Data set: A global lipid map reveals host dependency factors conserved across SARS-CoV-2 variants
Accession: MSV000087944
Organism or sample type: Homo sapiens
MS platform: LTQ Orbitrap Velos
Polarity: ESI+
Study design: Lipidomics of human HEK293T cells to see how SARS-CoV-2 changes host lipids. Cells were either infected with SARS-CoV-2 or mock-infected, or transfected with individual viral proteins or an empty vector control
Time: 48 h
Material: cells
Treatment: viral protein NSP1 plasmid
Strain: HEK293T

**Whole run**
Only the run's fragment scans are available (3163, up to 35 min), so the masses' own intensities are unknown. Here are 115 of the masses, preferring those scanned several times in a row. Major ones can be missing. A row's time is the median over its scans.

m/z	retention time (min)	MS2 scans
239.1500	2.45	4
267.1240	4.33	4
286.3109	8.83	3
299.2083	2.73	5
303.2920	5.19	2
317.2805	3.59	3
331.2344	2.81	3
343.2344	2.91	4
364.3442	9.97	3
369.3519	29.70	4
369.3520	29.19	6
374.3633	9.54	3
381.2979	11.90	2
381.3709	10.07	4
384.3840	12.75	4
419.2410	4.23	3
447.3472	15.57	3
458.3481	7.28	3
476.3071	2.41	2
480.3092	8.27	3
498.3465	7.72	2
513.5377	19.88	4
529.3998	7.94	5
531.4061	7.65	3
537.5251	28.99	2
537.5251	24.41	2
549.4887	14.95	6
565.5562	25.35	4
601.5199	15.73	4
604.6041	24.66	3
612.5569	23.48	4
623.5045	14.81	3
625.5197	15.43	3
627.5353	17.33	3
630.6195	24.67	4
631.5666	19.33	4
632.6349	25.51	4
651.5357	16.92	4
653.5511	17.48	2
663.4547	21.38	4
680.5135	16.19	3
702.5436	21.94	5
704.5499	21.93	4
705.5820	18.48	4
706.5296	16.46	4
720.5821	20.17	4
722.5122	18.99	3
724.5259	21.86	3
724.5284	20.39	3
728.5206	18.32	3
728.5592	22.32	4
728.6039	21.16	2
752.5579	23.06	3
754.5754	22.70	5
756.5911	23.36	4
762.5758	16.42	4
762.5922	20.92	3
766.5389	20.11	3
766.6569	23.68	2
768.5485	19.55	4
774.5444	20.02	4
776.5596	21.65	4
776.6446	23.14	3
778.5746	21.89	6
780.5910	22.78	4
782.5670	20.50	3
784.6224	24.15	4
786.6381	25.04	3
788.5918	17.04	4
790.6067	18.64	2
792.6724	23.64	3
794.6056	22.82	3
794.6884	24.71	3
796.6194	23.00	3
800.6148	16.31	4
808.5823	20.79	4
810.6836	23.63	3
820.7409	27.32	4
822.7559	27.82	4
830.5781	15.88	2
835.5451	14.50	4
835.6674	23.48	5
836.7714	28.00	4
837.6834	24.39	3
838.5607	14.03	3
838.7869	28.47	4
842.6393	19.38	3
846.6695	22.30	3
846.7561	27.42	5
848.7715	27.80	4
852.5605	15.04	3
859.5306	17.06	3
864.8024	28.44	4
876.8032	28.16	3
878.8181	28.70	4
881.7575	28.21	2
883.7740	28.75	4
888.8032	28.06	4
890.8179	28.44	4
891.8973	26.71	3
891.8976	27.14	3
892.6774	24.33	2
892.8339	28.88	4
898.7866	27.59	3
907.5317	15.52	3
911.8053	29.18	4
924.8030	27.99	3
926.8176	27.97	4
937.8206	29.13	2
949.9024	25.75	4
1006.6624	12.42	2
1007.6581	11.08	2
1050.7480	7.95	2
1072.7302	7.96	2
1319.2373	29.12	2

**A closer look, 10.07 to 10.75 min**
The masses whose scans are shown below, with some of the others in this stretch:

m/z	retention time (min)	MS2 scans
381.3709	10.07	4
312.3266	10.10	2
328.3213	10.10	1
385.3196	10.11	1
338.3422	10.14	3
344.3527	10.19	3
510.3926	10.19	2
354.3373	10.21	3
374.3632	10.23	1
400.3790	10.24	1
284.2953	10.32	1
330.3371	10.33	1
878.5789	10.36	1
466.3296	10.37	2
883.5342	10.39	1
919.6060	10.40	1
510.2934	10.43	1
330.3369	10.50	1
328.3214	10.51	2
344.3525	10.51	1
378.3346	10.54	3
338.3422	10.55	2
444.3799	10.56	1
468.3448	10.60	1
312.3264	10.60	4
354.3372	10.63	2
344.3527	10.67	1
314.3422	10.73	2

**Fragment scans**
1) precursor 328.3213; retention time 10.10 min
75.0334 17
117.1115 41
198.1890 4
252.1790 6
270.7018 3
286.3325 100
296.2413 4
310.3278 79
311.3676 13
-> Ion formula probably C20H42NO2+. Much of the strong signal is not assigned to this ion.

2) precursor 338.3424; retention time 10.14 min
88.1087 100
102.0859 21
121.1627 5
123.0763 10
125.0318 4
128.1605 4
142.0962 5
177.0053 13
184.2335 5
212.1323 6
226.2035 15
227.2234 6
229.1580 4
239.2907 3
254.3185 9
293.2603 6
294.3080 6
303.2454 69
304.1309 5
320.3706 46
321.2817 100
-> Ion formula C22H44NO+; adduct and structure open. This scan alone may not settle the call. Much of the strong signal is not assigned to this ion.

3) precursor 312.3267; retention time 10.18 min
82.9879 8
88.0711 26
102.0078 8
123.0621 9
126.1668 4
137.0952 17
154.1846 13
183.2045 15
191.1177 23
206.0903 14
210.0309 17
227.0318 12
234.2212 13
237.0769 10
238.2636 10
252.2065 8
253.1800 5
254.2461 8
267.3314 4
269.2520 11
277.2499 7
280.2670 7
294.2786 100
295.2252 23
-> Ion formula probably C20H42NO+. This scan alone may not settle the call. Much of the strong signal is not assigned to this ion.

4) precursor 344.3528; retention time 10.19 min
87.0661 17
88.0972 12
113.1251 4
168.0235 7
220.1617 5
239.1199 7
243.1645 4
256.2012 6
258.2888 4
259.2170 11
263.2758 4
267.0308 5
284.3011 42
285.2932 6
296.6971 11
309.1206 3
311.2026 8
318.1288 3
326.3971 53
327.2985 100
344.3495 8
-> Ion formula probably C21H46NO2+. This scan alone may not settle the call. Much of the strong signal is not assigned to this ion.

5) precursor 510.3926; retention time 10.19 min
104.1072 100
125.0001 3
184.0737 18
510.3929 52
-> Likely the lipid LPC O-18:0 (C26H56NO6P, [M+H]+). (p = 0.75).
Peak formulas, by exact mass: 104.1072 C5H14NO+; 184.0737 C5H15NO4P+; 510.3929 C26H57NO6P+ (precursor)

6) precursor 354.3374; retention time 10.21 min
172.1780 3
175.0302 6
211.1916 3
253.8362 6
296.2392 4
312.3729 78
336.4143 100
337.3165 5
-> Ion formula probably C22H44NO2+. This scan alone may not settle the call. Much of the strong signal is not assigned to this ion.

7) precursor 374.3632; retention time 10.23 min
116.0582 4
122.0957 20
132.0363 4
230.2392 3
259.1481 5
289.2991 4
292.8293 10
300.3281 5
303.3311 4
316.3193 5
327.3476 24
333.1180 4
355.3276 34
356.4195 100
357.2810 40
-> Ion formula probably C22H48NO3+. This scan alone may not settle the call. Much of the strong signal is not assigned to this ion.

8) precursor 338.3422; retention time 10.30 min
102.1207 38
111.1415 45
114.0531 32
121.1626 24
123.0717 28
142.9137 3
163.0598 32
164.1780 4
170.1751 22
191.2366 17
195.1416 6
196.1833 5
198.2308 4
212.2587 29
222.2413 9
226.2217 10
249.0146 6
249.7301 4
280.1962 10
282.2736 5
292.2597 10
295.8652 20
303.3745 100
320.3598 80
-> Ion formula probably C22H44NO+. This scan alone may not settle the call. Much of the strong signal is not assigned to this ion.

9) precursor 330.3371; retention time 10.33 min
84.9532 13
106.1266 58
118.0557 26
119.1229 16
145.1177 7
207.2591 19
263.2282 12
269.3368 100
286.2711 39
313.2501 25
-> Ion formula probably C20H44NO2+. Much of the strong signal is not assigned to this ion.

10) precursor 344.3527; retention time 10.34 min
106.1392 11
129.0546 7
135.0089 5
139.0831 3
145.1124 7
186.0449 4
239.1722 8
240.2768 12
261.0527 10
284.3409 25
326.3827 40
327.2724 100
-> Ion formula C21H46NO2+; adduct and structure open. This scan alone may not settle the call. Much of the strong signal is not assigned to this ion.

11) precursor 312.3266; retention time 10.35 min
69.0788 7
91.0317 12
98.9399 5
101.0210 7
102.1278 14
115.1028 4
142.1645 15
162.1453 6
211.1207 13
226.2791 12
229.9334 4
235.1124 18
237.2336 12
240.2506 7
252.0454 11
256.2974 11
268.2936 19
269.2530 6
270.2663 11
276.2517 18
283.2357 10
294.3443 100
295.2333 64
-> Ion formula probably C20H42NO+. This scan alone may not settle the call. Much of the strong signal is not assigned to this ion.

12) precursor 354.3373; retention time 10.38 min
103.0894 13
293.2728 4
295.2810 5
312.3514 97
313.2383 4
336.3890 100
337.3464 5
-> Ion formula probably C22H44NO2+. This scan alone may not settle the call. Much of the strong signal is not assigned to this ion.

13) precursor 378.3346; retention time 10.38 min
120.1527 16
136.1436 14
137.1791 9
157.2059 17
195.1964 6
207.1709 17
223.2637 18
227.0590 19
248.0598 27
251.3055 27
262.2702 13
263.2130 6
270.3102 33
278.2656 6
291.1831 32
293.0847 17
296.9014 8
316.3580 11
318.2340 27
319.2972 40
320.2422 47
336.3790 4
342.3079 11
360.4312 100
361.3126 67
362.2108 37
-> Ion formula probably C22H45NNaO2+. Another ion of the same compound would help confirm this. Much of the strong signal is not assigned to this ion.

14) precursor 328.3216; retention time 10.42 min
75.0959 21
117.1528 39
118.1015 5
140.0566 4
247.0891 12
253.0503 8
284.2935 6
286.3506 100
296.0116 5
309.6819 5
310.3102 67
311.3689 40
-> Ion formula probably C20H42NO2+. Much of the strong signal is not assigned to this ion.

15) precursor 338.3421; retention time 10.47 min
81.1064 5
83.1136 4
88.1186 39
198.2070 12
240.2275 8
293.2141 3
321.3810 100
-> Ion formula probably C22H44NO+. This scan alone may not settle the call. Much of the strong signal is not assigned to this ion.

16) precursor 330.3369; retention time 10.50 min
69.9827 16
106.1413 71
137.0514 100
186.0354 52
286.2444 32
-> Ion formula C20H44NO2+; adduct and structure open. Much of the strong signal is not assigned to this ion.

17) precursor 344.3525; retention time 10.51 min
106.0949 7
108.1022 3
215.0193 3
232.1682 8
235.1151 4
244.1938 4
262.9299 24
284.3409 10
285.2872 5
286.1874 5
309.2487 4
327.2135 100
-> Ion formula probably C21H46NO2+. Much of the strong signal is not assigned to this ion.

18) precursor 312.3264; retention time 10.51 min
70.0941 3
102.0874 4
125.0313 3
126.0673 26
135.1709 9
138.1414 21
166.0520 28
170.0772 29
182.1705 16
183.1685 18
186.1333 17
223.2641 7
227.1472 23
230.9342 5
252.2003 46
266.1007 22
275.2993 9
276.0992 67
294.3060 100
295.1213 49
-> Ion formula C20H42NO+; adduct and structure open. This scan alone may not settle the call. Much of the strong signal is not assigned to this ion.

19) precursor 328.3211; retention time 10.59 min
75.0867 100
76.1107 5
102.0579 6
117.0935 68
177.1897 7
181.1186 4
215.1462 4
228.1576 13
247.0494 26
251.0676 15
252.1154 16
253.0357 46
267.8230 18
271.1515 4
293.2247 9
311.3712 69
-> Ion formula probably C20H42NO2+. Much of the strong signal is not assigned to this ion.

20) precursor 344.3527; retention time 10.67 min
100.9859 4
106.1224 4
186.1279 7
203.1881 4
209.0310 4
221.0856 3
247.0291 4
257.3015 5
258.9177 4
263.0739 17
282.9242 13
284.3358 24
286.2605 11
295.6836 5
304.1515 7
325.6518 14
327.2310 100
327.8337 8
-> Ion formula probably C21H46NO2+. Much of the strong signal is not assigned to this ion.

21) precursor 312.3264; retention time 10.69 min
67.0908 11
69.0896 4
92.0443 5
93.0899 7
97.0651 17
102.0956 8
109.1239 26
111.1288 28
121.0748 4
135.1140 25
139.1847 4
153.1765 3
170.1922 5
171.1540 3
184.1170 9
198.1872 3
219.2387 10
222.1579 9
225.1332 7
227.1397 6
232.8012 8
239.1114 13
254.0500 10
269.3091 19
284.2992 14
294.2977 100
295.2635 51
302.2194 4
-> Ion formula probably C20H42NO+. This scan alone may not settle the call. Much of the strong signal is not assigned to this ion.

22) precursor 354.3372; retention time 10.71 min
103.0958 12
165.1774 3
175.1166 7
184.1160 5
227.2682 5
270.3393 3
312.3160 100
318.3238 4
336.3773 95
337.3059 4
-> Ion formula probably C22H44NO2+. This scan alone may not settle the call. Much of the strong signal is not assigned to this ion.

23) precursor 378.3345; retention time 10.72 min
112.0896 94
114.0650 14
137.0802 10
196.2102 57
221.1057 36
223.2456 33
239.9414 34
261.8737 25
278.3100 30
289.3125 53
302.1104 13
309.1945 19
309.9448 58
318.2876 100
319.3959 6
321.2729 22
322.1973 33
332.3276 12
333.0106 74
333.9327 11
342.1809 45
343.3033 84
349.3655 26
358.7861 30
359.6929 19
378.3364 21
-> Ion formula probably C22H45NNaO2+. Another ion of the same compound would help confirm this. Much of the strong signal is not assigned to this ion.

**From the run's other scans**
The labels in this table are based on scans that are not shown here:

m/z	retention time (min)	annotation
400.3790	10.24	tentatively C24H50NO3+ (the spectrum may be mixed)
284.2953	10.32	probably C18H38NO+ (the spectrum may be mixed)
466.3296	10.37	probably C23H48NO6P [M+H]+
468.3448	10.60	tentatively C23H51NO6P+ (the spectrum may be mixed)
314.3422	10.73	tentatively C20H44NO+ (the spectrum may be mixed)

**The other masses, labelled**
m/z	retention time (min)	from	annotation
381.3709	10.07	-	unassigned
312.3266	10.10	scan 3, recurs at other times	tentatively C20H42NO+ (the spectrum may be mixed) (perhaps background, or a peak's tail)
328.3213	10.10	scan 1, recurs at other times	tentatively C20H42NO2+ (the spectrum may be mixed) (perhaps background, or a peak's tail)
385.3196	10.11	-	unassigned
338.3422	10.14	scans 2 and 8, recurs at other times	probably C22H44NO+ (the spectrum may be mixed) (perhaps background, or a peak's tail)
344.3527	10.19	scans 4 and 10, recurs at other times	tentatively C21H46NO2+ (the spectrum may be mixed) (perhaps background, or a peak's tail)
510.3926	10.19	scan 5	likely LPC O-18:0, C26H56NO6P [M+H]+
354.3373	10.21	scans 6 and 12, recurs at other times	tentatively C22H44NO2+ (the spectrum may be mixed) (perhaps background, or a peak's tail)
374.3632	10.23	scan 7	tentatively C22H48NO3+ (the spectrum may be mixed)
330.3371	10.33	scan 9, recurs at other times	tentatively C20H44NO2+ (the spectrum may be mixed) (perhaps background, or a peak's tail)
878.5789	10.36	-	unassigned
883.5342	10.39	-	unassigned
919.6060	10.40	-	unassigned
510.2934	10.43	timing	probably [M+2Na-H]+ of the molecule that gives 466.3296 (C23H48NO6P)
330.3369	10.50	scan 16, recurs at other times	probably C20H44NO2+ (the spectrum may be mixed) (perhaps background, or a peak's tail)
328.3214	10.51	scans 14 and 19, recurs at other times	tentatively C20H42NO2+ (the spectrum may be mixed) (perhaps background, or a peak's tail)
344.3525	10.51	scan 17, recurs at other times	tentatively C21H46NO2+ (the spectrum may be mixed) (perhaps background, or a peak's tail)
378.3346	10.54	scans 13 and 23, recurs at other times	tentatively C22H45NNaO2+ (the spectrum may be mixed) (perhaps background, or a peak's tail)
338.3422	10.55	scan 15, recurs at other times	tentatively C22H44NO+ (the spectrum may be mixed) (perhaps background, or a peak's tail)
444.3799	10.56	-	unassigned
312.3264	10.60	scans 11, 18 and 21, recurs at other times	tentatively C20H42NO+ (the spectrum may be mixed) (perhaps background, or a peak's tail)
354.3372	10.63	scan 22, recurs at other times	tentatively C22H44NO2+ (the spectrum may be mixed) (perhaps background, or a peak's tail)
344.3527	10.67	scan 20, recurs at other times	tentatively C21H46NO2+ (the spectrum may be mixed) (perhaps background, or a peak's tail)

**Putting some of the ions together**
- At 10.37 min, 2 masses probably come from one molecule, C23H48NO6P: 466.3296 [M+H]+ and 510.2934 [M+2Na-H]+.